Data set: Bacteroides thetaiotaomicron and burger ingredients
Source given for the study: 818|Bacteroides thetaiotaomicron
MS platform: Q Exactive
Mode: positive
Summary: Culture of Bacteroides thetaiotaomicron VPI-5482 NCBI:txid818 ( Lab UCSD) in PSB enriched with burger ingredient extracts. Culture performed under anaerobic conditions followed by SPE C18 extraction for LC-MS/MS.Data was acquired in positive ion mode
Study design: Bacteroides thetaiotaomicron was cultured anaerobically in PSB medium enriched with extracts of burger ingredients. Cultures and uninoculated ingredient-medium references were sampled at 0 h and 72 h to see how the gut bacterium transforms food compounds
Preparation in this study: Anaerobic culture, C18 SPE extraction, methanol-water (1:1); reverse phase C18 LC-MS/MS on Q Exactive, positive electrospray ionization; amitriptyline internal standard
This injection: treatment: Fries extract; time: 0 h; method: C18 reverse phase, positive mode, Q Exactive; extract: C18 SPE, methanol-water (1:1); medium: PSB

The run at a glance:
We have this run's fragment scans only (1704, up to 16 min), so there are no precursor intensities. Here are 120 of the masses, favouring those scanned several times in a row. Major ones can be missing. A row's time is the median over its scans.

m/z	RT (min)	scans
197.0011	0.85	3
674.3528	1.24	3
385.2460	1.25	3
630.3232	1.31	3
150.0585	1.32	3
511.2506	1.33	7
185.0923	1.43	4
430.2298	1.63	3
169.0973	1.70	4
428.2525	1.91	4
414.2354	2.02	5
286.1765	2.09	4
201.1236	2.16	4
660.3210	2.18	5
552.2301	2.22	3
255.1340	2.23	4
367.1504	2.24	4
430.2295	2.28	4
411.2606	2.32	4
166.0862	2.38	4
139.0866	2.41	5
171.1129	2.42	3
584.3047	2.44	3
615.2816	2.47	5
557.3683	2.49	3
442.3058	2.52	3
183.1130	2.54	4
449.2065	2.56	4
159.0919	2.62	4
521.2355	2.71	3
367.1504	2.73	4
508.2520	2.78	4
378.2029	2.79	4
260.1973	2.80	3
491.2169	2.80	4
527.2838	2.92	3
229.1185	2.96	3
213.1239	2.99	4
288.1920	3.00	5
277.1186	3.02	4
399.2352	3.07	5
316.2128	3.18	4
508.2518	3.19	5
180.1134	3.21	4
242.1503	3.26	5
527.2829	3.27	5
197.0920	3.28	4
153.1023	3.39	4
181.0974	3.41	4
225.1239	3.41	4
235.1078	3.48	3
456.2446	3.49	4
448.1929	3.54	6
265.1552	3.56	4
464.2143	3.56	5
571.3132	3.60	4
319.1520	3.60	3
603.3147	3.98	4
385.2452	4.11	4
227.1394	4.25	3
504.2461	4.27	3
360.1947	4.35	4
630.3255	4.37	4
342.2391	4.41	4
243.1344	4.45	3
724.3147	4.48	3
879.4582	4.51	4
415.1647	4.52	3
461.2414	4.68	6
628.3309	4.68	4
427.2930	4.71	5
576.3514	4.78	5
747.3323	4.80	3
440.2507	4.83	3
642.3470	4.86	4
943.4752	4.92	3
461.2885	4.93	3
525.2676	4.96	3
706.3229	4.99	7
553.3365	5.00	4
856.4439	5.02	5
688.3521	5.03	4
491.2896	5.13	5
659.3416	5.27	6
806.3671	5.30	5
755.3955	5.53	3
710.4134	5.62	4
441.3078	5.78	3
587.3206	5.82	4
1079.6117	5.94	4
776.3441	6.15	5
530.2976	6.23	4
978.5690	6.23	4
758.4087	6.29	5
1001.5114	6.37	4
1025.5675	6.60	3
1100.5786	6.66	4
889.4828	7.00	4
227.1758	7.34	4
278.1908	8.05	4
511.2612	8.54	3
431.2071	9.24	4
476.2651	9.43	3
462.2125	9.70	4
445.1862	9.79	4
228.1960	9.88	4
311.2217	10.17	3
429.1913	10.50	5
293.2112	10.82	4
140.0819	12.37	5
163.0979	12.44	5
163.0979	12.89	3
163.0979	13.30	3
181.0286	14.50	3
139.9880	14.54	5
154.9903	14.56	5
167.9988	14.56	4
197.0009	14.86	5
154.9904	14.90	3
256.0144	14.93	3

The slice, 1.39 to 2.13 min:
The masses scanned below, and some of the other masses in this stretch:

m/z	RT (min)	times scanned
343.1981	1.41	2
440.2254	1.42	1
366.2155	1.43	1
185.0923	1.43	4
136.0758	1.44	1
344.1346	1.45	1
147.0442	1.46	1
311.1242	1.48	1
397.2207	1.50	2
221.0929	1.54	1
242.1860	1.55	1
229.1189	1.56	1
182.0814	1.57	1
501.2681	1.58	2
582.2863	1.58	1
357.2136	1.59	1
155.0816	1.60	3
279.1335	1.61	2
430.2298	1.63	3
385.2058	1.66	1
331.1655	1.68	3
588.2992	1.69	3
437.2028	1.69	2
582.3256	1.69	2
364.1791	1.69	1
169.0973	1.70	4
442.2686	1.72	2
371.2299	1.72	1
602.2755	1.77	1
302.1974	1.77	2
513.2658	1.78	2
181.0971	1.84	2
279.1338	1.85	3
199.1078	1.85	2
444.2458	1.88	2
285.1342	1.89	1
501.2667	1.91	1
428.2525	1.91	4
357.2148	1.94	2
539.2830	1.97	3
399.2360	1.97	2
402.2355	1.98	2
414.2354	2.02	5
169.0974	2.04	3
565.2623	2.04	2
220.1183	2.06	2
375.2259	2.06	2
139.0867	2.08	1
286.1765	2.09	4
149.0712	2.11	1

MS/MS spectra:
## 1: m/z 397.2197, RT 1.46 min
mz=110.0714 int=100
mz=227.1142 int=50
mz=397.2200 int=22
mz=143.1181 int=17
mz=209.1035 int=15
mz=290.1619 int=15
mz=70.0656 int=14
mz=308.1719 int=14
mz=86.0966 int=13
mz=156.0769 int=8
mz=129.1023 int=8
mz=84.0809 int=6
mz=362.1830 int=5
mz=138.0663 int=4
Ion C17H29N6O5+, likely [M+H]+ of C17H28N6O5; structure open.
Peaks: 70.0656 C4H8N+; 84.0809 C5H10N+; 86.0966 C5H12N+; 110.0714 C5H8N3+; 129.1023 C6H13N2O+; 138.0663 C6H8N3O+; 143.1181 C7H15N2O+; 156.0769 C6H10N3O2+; 209.1035 C9H13N4O2+; 227.1142 C9H15N4O3+; 290.1619 C14H20N5O2+; 308.1719 C14H22N5O3+; 362.1830 C17H24N5O4+; 397.2200 C17H29N6O5+ precursor
Possible structures for C17H28N6O5 [M+H]+ (probability): CC(C)CC(NC(=O)CN)C(=O)NC(Cc1cnc[nH]1)C(=O)NC(C)C(=O)O (in silico), p=0.12; CCC(C)C(NC(=O)CN)C(=O)NC(Cc1cnc[nH]1)C(=O)NC(C)C(=O)O (in silico), p=0.10; not listed, p=0.78

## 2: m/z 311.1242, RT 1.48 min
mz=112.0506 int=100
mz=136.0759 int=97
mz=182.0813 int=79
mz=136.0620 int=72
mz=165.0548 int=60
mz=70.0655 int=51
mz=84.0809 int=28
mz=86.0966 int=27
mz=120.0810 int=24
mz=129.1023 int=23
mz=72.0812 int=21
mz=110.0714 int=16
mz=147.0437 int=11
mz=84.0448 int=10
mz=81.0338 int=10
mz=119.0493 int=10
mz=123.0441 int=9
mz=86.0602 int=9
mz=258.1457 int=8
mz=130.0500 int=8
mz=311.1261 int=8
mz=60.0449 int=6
Composition C14H19N2O6+; not identified further.
Peaks: 60.0449 C2H6NO+; 70.0655 C4H8N+; 72.0812 C4H10N+; 81.0338 C5H5O+; 84.0448 C4H6NO+; 84.0809 C5H10N+; 86.0602 C4H8NO+; 86.0966 C5H12N+; 119.0493 C8H7O+; 120.0810 C8H10N+; 123.0441 C7H7O2+; 129.1023 C6H13N2O+; 130.0500 C5H8NO3+; 136.0759 C8H10NO+; 147.0437 C9H7O2+; 165.0548 C9H9O3+; 182.0813 C9H12NO3+; 311.1261 C14H19N2O6+ precursor

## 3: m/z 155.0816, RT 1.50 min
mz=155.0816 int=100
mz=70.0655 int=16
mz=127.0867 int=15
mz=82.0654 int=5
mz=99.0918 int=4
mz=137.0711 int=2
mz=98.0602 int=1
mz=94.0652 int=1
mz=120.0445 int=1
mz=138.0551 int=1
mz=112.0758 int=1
Composition C7H11N2O2+; not identified further.
Peaks: 70.0655 C4H8N+; 82.0654 C5H8N+; 94.0652 C6H8N+; 98.0602 C5H8NO+; 99.0918 C5H11N2+; 112.0758 C6H10NO+; 120.0445 C7H6NO+; 127.0867 C6H11N2O+; 137.0711 C7H9N2O+; 138.0551 C7H8NO2+; 155.0816 C7H11N2O2+ precursor

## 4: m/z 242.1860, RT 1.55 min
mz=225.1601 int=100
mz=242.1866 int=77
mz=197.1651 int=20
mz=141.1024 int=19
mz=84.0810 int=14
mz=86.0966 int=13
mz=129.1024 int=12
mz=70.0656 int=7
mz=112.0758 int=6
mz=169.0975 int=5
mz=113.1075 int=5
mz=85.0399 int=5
Ion C12H24N3O2+, likely [M+H]+ of C12H23N3O2; structure open.
Peaks: 70.0656 C4H8N+; 84.0810 C5H10N+; 85.0399 C3H5N2O+; 86.0966 C5H12N+; 112.0758 C6H10NO+; 113.1075 C6H13N2+; 129.1024 C6H13N2O+; 141.1024 C7H13N2O+; 169.0975 C8H13N2O2+; 197.1651 C11H21N2O+; 225.1601 C12H21N2O2+; 242.1866 C12H24N3O2+ precursor
Possible structures for C12H23N3O2 [M+H]+ (probability): 3-(4-aminobutyl)-6-(2-methylpropyl)piperazine-2,5-dione, CC(C)CC1NC(=O)C(CCCCN)NC1=O, p=0.40; 3-(4-aminobutyl)-6-[(2S)-butan-2-yl]piperazine-2,5-dione, CCC(C)C1NC(=O)C(CCCCN)NC1=O (in silico), p=0.10; not listed, p=0.50

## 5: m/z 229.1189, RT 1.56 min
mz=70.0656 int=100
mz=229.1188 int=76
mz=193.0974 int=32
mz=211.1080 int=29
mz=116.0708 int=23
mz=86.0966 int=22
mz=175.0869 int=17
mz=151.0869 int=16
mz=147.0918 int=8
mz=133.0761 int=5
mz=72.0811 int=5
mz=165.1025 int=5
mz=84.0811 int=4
Ion C10H17N2O4+, likely [M+H]+ of C10H16N2O4; structure open.
Peaks: 70.0656 C4H8N+; 72.0811 C4H10N+; 84.0811 C5H10N+; 86.0966 C5H12N+; 116.0708 C5H10NO2+; 133.0761 C8H9N2+; 147.0918 C9H11N2+; 151.0869 C8H11N2O+; 165.1025 C9H13N2O+; 175.0869 C10H11N2O+; 193.0974 C10H13N2O2+; 211.1080 C10H15N2O3+; 229.1188 C10H17N2O4+ precursor

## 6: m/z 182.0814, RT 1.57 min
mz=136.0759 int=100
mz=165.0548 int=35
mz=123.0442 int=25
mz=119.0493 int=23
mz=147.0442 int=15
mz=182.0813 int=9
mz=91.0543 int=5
Putatively Tyrosine (C9H11NO3, [M+H]+): C(=O)(O)C(N)Cc1ccc(O)cc1.
Peaks: 91.0543 C7H7+; 119.0493 C8H7O+; 123.0442 C7H7O2+; 136.0759 C8H10NO+; 147.0442 C9H7O2+; 165.0548 C9H9O3+; 182.0813 C9H12NO3+ precursor

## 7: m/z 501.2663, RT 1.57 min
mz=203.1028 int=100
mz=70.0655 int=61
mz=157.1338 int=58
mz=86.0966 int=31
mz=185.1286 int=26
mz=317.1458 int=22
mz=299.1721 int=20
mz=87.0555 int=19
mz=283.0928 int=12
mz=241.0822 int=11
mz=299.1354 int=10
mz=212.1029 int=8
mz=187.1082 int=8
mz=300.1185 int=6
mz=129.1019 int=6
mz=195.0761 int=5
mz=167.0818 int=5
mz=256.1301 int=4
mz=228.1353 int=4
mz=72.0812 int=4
Ion C21H37N6O8+, likely [M+H]+ of C21H36N6O8; structure open.
Peaks: 70.0655 C4H8N+; 72.0812 C4H10N+; 86.0966 C5H12N+; 87.0555 C3H7N2O+; 129.1019 C6H13N2O+; 157.1338 C8H17N2O+; 167.0818 C8H11N2O2+; 185.1286 C9H17N2O2+; 187.1082 C8H15N2O3+; 195.0761 C9H11N2O3+; 203.1028 C8H15N2O4+; 212.1029 C9H14N3O3+; 228.1353 C10H18N3O3+; 241.0822 C10H13N2O5+; 256.1301 C11H18N3O4+; 283.0928 C12H15N2O6+; 299.1354 C12H19N4O5+; 299.1721 C13H23N4O4+; 300.1185 C12H18N3O6+; 317.1458 C12H21N4O6+
Possible structures for C21H36N6O8 [M+H]+ (probability): CC(C)CC(NC(=O)C(C)N)C(=O)NC(CC(N)=O)C(=O)N1CCCC1C(=O)NC(CO)C(=O)O (in silico), p=0.16; CC(C)CC(NC(=O)C(C)N)C(=O)NC(CC(N)=O)C(=O)NC(CO)C(=O)N1CCCC1C(=O)O, p=0.03; not listed, p=0.81

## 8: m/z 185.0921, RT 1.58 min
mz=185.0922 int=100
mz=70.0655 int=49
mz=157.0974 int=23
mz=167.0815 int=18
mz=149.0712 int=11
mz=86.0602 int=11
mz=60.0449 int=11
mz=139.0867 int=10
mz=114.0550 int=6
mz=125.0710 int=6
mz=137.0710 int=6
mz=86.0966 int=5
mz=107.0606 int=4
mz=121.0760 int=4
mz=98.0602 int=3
Composition C8H13N2O3+; not identified further. Likely class: Carboxylic acids and derivatives.
Peaks: 60.0449 C2H6NO+; 70.0655 C4H8N+; 86.0602 C4H8NO+; 86.0966 C5H12N+; 98.0602 C5H8NO+; 107.0606 C6H7N2+; 114.0550 C5H8NO2+; 121.0760 C7H9N2+; 125.0710 C6H9N2O+; 137.0710 C7H9N2O+; 139.0867 C7H11N2O+; 149.0712 C8H9N2O+; 157.0974 C7H13N2O2+; 167.0815 C8H11N2O2+; 185.0922 C8H13N2O3+ precursor
Possible structures for C8H12N2O3 [M+H]+ (probability): S,R,R-cyclo(Ala, OHPro), CC1N=C(O)C2CC(O)CN2C1=O, p=0.23; O=C1NC(CO)C(=O)N2CCCC12, p=0.04; not listed, p=0.73

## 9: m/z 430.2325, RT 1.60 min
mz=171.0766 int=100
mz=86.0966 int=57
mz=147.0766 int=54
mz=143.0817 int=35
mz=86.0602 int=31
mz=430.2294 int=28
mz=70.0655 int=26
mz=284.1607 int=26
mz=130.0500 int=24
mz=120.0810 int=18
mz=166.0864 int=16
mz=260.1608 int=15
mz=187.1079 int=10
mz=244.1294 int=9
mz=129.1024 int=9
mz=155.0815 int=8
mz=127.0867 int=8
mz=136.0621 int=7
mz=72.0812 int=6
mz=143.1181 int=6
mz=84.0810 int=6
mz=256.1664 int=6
Ion C18H32N5O7+, likely [M+H]+ of C18H31N5O7; structure open.
Peaks: 70.0655 C4H8N+; 72.0812 C4H10N+; 84.0810 C5H10N+; 86.0602 C4H8NO+; 86.0966 C5H12N+; 120.0810 C8H10N+; 127.0867 C6H11N2O+; 129.1024 C6H13N2O+; 130.0500 C5H8NO3+; 136.0621 C5H6N5+; 143.0817 C6H11N2O2+; 143.1181 C7H15N2O+; 147.0766 C5H11N2O3+; 155.0815 C7H11N2O2+; 166.0864 C9H12NO2+; 171.0766 C7H11N2O3+; 187.1079 C8H15N2O3+; 244.1294 C10H18N3O4+; 256.1664 C12H22N3O3+; 260.1608 C11H22N3O4+; 284.1607 C13H22N3O4+; 430.2294 C18H32N5O7+ precursor

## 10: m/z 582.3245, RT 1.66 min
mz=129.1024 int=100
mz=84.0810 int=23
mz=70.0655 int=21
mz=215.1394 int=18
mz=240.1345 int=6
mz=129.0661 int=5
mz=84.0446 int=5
Composition C26H44N7O8+; not identified further. Likely class: Polypeptides.
Peaks: 70.0655 C4H8N+; 84.0446 C4H6NO+; 84.0810 C5H10N+; 129.0661 C5H9N2O2+; 129.1024 C6H13N2O+; 215.1394 C10H19N2O3+; 240.1345 C11H18N3O3+

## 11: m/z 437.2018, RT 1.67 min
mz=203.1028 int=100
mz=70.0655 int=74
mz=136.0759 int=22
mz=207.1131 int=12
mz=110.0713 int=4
Ion C20H29N4O7+, likely [M+H]+ of C20H28N4O7; structure open.
Peaks: 70.0655 C4H8N+; 110.0713 C5H8N3+; 136.0759 C8H10NO+; 203.1028 C8H15N2O4+; 207.1131 C11H15N2O2+
Possible structures for C20H28N4O7 [M+H]+ (probability): CC(NC(=O)C(N)Cc1ccc(O)cc1)C(=O)N1CCCC1C(=O)NC(CO)C(=O)O (in silico), p=0.10; CC(N)C(=O)NC(Cc1ccc(O)cc1)C(=O)N1CCCC1C(=O)NC(CO)C(=O)O (in silico), p=0.06; not listed, p=0.84

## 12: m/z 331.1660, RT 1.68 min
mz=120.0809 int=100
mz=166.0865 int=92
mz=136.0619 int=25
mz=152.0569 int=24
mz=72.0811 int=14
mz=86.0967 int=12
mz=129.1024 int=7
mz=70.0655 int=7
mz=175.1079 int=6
Composition C18H23N2O4+; not identified further.
Peaks: 70.0655 C4H8N+; 72.0811 C4H10N+; 86.0967 C5H12N+; 120.0809 C8H10N+; 129.1024 C6H13N2O+; 166.0865 C9H12NO2+; 175.1079 C7H15N2O3+

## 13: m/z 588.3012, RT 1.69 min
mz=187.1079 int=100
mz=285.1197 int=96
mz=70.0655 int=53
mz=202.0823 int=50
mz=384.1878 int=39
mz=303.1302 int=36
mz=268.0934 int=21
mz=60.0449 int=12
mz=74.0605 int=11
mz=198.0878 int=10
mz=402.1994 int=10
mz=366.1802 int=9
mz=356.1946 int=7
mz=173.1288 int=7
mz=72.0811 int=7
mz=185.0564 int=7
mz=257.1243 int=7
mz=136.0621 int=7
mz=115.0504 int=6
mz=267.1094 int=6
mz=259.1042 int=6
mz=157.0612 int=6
Ion C24H42N7O10+, likely [M+H]+ of C24H41N7O10; structure open.
Peaks: 60.0449 C2H6NO+; 70.0655 C4H8N+; 72.0811 C4H10N+; 74.0605 C3H8NO+; 115.0504 C4H7N2O2+; 136.0621 C5H6N5+; 157.0612 C6H9N2O3+; 173.1288 C8H17N2O2+; 187.1079 C8H15N2O3+; 198.0878 C8H12N3O3+; 202.0823 C7H12N3O4+; 259.1042 C9H15N4O5+; 267.1094 C11H15N4O4+; 285.1197 C11H17N4O5+; 366.1802 C21H24N3O3+; 402.1994 C16H28N5O7+

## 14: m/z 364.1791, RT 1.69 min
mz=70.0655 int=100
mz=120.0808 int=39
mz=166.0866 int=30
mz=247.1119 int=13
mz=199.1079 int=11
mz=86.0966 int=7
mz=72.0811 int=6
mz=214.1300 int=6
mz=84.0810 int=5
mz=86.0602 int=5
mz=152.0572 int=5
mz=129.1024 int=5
Fragments with one fitting formula: 120.0808 C8H10N+, 86.0966 C5H12N+, 86.0602 C4H8NO+, 84.0810 C5H10N+, 72.0811 C4H10N+, 70.0655 C4H8N+. Often a marker: 120.0808 (phenylalanine immonium), 70.0655 (proline immonium); isomers are possible.

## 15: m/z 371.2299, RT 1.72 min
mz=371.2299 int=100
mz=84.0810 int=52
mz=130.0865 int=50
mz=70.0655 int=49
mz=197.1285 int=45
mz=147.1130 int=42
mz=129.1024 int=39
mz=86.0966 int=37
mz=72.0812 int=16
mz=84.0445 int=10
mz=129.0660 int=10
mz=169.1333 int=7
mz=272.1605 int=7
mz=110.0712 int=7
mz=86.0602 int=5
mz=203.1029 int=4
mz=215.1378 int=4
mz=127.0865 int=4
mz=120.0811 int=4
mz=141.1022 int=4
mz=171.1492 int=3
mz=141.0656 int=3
Composition C17H31N4O5+; not identified further. Likely class: Polypeptides.
Peaks: 70.0655 C4H8N+; 72.0812 C4H10N+; 84.0445 C4H6NO+; 84.0810 C5H10N+; 86.0602 C4H8NO+; 86.0966 C5H12N+; 110.0712 C5H8N3+; 120.0811 C8H10N+; 127.0865 C6H11N2O+; 129.0660 C5H9N2O2+; 129.1024 C6H13N2O+; 130.0865 C6H12NO2+; 141.0656 C6H9N2O2+; 141.1022 C7H13N2O+; 147.1130 C6H15N2O2+; 169.1333 C9H17N2O+; 171.1492 C9H19N2O+; 197.1285 C10H17N2O2+; 203.1029 C8H15N2O4+; 272.1605 C12H22N3O4+; 371.2299 C17H31N4O5+ precursor
Possible structures (probability): Pyroglutamylisoleucyllysine, CCC(C)C(NC(=O)C1CCC(=O)N1)C(=O)NC(CCCCN)C(=O)O as [M+H]+, p=0.21; PyroGlu-Leu-Lys, CC(C)CC(NC(=O)C1CCC(=O)N1)C(=O)NC(CCCCN)C(=O)O as [M+H]+, p=0.07; glutamylisoleucyllysine, CCC(C)C(NC(=O)C(N)CCC(=O)O)C(=O)NC(CCCCN)C(=O)O as [M+H-H2O]+, p=0.04; glutamylleucyllysine, CC(C)CC(NC(=O)C(N)CCC(=O)O)C(=O)NC(CCCCN)C(=O)O as [M+H-H2O]+, p=0.04; not listed, p=0.64

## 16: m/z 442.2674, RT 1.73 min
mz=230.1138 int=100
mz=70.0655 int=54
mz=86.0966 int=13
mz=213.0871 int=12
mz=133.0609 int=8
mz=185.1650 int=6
Ion C20H36N5O6+, likely [M+H]+ of C20H35N5O6; structure open.
Peaks: 70.0655 C4H8N+; 86.0966 C5H12N+; 133.0609 C4H9N2O3+; 185.1650 C10H21N2O+; 213.0871 C9H13N2O4+; 230.1138 C9H16N3O4+
Possible structures for C20H35N5O6 [M+H]+ (probability): CC(C)CC(N)C(=O)NC(C(=O)N1CCCC1C(=O)NC(CC(N)=O)C(=O)O)C(C)C (in silico), p=0.07; CCC(C)C(N)C(=O)NC(C(=O)N1CCCC1C(=O)NC(CC(N)=O)C(=O)O)C(C)C (in silico), p=0.04; not listed, p=0.89

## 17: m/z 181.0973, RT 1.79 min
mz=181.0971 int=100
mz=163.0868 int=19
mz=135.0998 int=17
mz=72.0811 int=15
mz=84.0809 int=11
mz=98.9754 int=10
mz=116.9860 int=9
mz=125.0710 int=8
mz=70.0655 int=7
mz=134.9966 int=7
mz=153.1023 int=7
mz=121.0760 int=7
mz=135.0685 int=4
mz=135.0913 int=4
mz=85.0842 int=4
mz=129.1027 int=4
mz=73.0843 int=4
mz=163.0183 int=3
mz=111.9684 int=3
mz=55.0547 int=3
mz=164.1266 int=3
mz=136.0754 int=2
Composition C9H13N2O2+; not identified further.
Peaks: 55.0547 C4H7+; 70.0655 C4H8N+; 72.0811 C4H10N+; 84.0809 C5H10N+; 121.0760 C7H9N2+; 125.0710 C6H9N2O+; 135.0685 C8H9NO+•; 135.0913 C8H11N2+; 136.0754 C8H10NO+; 153.1023 C8H13N2O+; 163.0868 C9H11N2O+; 181.0971 C9H13N2O2+ precursor

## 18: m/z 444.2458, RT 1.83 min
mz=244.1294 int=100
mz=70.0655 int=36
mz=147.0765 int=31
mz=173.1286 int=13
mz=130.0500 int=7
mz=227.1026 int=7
Ion C19H34N5O7+, likely [M+H]+ of C19H33N5O7; structure open.
Peaks: 70.0655 C4H8N+; 130.0500 C5H8NO3+; 147.0765 C5H11N2O3+; 173.1286 C8H17N2O2+; 227.1026 C10H15N2O4+; 244.1294 C10H18N3O4+

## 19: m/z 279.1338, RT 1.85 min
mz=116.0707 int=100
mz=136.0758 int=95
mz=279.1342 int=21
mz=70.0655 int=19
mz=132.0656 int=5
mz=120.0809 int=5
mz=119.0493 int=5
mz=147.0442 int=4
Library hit: tyrosyl-proline; C14H18N2O4; [M+H]+; Oc1ccc(CC(N)C(=O)N2CCCC2C(=O)O)cc1.
Peaks: 70.0655 C4H8N+ pyrrolinium (proline/pyrrolidine immonium); 116.0707 C5H10NO2+ (piece *N1CCCC1C(=O)O); 119.0493 C8H7O+; 136.0758 C8H10NO+ tyrosine immonium; 147.0442 C9H7O2+; 279.1342 C14H19N2O4+ precursor

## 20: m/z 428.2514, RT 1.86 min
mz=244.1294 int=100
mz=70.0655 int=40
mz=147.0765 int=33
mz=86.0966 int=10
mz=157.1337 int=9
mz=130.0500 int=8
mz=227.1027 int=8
Ion C19H34N5O6+, likely [M+H]+ of C19H33N5O6; structure open.
Peaks: 70.0655 C4H8N+; 86.0966 C5H12N+; 130.0500 C5H8NO3+; 147.0765 C5H11N2O3+; 157.1337 C8H17N2O+; 227.1027 C10H15N2O4+; 244.1294 C10H18N3O4+
Possible structures for C19H33N5O6 [M+H]+ (probability): CCC(C)C(NC(=O)C(C)N)C(=O)N1CCCC1C(=O)NC(CCC(N)=O)C(=O)O (in silico), p=0.10; CC(C)CC(NC(=O)C(C)N)C(=O)N1CCCC1C(=O)NC(CCC(N)=O)C(=O)O (in silico), p=0.07; not listed, p=0.83

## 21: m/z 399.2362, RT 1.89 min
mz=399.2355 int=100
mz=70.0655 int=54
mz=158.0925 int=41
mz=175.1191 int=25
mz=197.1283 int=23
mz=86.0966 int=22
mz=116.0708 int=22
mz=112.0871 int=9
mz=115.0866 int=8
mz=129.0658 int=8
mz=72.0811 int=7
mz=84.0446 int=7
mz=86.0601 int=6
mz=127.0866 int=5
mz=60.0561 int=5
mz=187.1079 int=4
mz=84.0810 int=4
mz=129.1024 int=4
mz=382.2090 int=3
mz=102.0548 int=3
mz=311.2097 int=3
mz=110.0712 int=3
Level 2: Pyroglutamylisoleucylarginine | C17H30N6O5 | [M+H]+ | CCC(C)C(NC(=O)C1CCC(=O)N1)C(=O)NC(CCCN=C(N)N)C(=O)O A positional isomer or stereoisomer could give the same spectrum.
Peaks: 70.0655 C4H8N+; 72.0811 C4H10N+; 84.0446 C4H6NO+; 84.0810 C5H10N+; 86.0966 C5H12N+; 110.0712 C5H8N3+; 112.0871 C5H10N3+; 115.0866 C5H11N2O+; 116.0708 C5H10NO2+; 129.0658 C5H9N2O2+; 158.0925 C6H12N3O2+; 175.1191 C6H15N4O2+; 197.1283 C10H17N2O2+; 382.2090 C17H28N5O5+; 399.2355 C17H31N6O5+ precursor

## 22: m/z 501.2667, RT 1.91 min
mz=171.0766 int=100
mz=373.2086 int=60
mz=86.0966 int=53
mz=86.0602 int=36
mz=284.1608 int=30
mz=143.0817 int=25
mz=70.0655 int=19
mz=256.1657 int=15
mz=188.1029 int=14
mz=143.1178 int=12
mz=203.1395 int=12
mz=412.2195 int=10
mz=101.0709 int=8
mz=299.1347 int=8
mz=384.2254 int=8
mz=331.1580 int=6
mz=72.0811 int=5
Ion C21H37N6O8+, likely [M+H]+ of C21H36N6O8; structure open.
Peaks: 70.0655 C4H8N+; 72.0811 C4H10N+; 86.0602 C4H8NO+; 86.0966 C5H12N+; 101.0709 C4H9N2O+; 143.0817 C6H11N2O2+; 143.1178 C7H15N2O+; 171.0766 C7H11N2O3+; 188.1029 C7H14N3O3+; 203.1395 C9H19N2O3+; 256.1657 C12H22N3O3+; 284.1608 C13H22N3O4+; 299.1347 C12H19N4O5+; 331.1580 C8H23N6O8+; 373.2086 C16H29N4O6+; 384.2254 C17H30N5O5+; 412.2195 C18H30N5O6+
Possible structures for C21H36N6O8 [M+H]+ (probability): CCC(C)C(NC(=O)CNC(=O)C1CC(O)CN1C(=O)C(C)NC(=O)CN)C(=O)NC(C)C(=O)O (in silico), p=0.11; not listed, p=0.89

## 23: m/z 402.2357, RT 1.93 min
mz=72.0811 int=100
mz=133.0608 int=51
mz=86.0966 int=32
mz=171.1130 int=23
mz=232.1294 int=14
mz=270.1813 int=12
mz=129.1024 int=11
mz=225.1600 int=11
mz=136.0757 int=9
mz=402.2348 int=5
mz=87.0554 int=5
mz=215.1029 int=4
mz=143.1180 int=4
Ion C17H32N5O6+, likely [M+H]+ of C17H31N5O6; structure open. Likely class: Polypeptides.
Peaks: 72.0811 C4H10N+; 86.0966 C5H12N+; 87.0554 C3H7N2O+; 129.1024 C6H13N2O+; 133.0608 C4H9N2O3+; 136.0757 C8H10NO+; 143.1180 C7H15N2O+; 171.1130 C8H15N2O2+; 215.1029 C9H15N2O4+; 225.1600 C12H21N2O2+; 232.1294 C9H18N3O4+; 270.1813 C13H24N3O3+; 402.2348 C17H32N5O6+ precursor
Possible structures for C17H31N5O6 [M+H]+ (probability): CCC(C)C(N)C(=O)NCC(=O)NC(C(=O)NC(CC(N)=O)C(=O)O)C(C)C (in silico), p=0.10; CC(C)CC(N)C(=O)NCC(=O)NC(C(=O)NC(CC(N)=O)C(=O)O)C(C)C (in silico), p=0.06; not listed, p=0.84

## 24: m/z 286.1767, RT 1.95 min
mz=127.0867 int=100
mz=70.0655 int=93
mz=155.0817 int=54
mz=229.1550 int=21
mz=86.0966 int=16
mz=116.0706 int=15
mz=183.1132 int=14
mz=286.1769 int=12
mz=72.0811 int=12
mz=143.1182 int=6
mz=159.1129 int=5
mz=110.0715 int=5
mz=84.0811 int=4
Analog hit: diprotin A | CCC(C)C(N)C(=O)N1CCCC1C(=O)NC(C(=O)O)C(C)CC | [M+H]+ | delta -56.0626 | -C4H8. So [M+H]+ of C13H23N3O4. The scaffold is a hypothesis.
Peaks: 70.0655 C4H8N+; 72.0811 C4H10N+; 84.0811 C5H10N+; 86.0966 C5H12N+; 116.0706 C5H10NO2+; 127.0867 C6H11N2O+; 155.0817 C7H11N2O2+; 229.1550 C11H21N2O3+; 286.1769 C13H24N3O4+ precursor

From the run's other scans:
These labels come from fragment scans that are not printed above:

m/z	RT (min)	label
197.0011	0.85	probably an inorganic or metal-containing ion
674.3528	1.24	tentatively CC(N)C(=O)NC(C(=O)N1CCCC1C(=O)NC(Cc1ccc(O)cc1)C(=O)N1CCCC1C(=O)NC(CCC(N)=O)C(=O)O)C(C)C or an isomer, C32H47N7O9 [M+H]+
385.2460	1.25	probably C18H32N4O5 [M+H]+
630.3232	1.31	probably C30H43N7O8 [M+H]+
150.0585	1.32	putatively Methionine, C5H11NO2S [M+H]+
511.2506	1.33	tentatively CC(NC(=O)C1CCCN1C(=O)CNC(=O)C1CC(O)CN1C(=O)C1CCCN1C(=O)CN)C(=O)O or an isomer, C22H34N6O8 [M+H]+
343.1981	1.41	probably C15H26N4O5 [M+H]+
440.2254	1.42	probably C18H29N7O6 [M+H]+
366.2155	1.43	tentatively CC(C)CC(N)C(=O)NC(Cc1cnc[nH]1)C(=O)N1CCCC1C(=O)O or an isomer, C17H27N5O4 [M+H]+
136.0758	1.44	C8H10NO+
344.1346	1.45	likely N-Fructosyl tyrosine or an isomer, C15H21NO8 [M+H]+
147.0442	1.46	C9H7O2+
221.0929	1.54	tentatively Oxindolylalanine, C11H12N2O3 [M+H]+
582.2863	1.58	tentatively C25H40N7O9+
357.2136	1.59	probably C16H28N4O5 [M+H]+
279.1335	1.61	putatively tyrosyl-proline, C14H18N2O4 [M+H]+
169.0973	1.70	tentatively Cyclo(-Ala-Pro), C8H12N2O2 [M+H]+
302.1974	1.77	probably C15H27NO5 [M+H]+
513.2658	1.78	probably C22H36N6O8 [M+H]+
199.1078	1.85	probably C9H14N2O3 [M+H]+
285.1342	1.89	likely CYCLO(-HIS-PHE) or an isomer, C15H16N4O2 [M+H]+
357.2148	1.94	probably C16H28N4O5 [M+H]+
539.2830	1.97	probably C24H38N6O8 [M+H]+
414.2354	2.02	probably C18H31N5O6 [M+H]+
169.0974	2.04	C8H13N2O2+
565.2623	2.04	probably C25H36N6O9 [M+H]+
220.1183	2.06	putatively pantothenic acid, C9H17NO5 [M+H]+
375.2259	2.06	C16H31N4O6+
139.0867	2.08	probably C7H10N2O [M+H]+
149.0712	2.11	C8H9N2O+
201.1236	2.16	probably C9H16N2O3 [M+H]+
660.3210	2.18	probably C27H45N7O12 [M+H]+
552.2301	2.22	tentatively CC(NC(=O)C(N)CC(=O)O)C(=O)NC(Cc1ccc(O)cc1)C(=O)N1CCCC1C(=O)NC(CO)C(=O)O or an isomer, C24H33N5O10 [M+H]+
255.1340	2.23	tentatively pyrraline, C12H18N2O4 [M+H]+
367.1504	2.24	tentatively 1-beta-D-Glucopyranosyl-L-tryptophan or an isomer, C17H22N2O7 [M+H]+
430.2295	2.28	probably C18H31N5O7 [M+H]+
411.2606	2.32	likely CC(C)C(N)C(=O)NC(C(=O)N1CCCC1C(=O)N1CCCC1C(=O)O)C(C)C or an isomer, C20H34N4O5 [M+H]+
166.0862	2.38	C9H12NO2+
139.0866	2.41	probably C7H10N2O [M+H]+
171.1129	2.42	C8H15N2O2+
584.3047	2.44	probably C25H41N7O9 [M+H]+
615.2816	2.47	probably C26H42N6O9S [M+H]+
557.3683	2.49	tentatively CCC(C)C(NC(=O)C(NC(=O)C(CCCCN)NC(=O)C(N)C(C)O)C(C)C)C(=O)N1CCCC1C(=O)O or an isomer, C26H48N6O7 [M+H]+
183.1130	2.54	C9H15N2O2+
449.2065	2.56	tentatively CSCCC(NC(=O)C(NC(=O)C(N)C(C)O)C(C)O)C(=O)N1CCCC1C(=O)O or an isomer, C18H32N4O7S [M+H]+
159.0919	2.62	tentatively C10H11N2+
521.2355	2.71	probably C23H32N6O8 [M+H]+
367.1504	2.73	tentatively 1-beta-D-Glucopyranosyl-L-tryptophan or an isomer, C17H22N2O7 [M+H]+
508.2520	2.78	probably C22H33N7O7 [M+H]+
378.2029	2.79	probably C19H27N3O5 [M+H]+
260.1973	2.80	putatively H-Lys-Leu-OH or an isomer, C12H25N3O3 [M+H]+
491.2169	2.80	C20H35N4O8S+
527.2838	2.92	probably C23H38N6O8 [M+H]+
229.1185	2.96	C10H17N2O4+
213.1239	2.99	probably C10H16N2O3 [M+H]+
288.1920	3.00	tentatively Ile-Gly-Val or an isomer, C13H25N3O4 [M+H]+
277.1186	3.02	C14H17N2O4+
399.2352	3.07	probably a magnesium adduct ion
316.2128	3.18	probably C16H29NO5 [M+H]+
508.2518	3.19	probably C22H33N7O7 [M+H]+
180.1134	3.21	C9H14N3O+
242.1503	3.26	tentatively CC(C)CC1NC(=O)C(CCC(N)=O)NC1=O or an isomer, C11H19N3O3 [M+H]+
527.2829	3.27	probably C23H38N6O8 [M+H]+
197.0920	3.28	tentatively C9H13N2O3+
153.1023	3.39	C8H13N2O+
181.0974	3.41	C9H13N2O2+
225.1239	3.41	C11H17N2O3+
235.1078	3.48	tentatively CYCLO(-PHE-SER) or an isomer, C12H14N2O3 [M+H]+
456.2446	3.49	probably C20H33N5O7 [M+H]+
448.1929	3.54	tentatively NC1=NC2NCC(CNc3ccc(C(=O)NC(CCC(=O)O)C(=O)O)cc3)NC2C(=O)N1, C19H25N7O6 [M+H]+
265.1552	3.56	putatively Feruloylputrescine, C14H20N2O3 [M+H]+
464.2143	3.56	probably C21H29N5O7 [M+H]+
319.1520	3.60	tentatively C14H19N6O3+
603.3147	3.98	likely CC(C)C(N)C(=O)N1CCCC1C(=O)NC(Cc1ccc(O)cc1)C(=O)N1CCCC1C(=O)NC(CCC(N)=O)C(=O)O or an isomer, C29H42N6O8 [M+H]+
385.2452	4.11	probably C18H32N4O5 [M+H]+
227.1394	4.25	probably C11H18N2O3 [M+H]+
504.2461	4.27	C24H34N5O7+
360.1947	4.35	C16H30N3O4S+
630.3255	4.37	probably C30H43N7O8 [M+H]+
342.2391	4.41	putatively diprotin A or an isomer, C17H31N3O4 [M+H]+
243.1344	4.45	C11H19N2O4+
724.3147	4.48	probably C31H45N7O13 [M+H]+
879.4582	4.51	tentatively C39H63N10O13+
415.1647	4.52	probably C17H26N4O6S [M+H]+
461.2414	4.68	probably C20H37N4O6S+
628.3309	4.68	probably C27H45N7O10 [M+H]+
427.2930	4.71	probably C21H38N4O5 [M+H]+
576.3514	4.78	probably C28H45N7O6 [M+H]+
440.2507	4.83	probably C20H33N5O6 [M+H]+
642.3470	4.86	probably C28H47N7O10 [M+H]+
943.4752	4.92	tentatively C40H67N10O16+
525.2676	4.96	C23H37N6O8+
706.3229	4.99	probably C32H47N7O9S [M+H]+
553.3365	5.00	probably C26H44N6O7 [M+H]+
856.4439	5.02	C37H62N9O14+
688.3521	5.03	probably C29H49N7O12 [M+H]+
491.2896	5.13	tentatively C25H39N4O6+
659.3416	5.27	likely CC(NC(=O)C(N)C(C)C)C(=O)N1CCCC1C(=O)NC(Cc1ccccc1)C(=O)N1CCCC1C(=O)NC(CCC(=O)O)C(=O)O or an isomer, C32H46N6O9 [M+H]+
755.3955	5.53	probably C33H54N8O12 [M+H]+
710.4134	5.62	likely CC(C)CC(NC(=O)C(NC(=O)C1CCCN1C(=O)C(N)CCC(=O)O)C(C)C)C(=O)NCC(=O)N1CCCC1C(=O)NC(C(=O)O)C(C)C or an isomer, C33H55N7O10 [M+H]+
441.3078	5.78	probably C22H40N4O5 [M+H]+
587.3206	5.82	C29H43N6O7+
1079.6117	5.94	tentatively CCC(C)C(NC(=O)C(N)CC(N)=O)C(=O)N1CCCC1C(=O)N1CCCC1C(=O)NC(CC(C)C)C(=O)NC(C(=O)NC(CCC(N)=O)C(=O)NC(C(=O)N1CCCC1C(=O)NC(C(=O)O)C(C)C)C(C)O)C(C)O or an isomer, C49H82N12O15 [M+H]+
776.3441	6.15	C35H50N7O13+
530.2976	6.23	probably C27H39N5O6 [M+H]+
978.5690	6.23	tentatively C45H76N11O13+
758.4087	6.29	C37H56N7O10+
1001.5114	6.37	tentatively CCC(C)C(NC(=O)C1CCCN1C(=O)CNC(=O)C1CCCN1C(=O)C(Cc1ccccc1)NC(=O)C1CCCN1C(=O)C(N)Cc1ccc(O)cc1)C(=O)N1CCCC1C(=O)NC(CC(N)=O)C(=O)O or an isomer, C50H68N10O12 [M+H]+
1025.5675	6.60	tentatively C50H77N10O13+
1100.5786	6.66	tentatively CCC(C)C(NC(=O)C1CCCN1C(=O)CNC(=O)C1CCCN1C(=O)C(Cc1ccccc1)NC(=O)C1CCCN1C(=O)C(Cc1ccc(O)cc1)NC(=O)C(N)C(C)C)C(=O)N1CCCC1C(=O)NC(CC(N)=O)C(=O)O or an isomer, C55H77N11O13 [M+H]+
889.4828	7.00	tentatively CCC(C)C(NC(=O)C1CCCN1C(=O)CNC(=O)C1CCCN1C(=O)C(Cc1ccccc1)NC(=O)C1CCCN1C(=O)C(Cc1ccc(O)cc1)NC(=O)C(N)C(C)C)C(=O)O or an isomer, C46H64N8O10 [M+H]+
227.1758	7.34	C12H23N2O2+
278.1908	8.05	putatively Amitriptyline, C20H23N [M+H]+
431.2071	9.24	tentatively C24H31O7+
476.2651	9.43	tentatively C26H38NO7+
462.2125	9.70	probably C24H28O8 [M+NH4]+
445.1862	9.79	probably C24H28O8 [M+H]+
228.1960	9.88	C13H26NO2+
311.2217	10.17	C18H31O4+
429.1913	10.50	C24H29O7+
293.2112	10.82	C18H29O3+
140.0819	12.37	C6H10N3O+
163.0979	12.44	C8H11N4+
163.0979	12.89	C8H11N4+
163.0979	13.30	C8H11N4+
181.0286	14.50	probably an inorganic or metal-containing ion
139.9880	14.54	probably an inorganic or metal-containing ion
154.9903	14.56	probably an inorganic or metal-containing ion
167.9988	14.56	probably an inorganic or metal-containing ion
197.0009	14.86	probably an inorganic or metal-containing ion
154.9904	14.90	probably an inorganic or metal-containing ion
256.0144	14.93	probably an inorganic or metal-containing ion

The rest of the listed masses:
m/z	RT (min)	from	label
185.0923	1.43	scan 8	C8H13N2O3+
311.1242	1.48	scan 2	C14H19N2O6+
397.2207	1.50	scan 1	probably C17H28N6O5 [M+H]+
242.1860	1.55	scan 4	probably C12H23N3O2 [M+H]+
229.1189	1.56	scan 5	probably C10H16N2O4 [M+H]+
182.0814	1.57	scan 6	putatively Tyrosine, C9H11NO3 [M+H]+
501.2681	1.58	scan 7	probably C21H36N6O8 [M+H]+
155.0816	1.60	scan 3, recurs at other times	C7H11N2O2+ (perhaps background, or a peak's tail)
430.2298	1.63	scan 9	probably C18H31N5O7 [M+H]+
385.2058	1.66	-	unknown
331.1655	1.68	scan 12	C18H23N2O4+
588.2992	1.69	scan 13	probably C24H41N7O10 [M+H]+
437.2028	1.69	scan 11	probably C20H28N4O7 [M+H]+
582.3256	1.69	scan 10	C26H44N7O8+
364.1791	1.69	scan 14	unknown
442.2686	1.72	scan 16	probably C20H35N5O6 [M+H]+
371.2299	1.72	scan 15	C17H31N4O5+
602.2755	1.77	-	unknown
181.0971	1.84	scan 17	C9H13N2O2+
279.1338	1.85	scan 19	putatively tyrosyl-proline, C14H18N2O4 [M+H]+
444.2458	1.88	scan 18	probably C19H33N5O7 [M+H]+
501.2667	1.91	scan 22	probably C21H36N6O8 [M+H]+
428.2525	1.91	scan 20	probably C19H33N5O6 [M+H]+
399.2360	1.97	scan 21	putatively Pyroglutamylisoleucylarginine or an isomer, C17H30N6O5 [M+H]+
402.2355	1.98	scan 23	probably C17H31N5O6 [M+H]+
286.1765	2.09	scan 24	probably C13H23N3O4 [M+H]+
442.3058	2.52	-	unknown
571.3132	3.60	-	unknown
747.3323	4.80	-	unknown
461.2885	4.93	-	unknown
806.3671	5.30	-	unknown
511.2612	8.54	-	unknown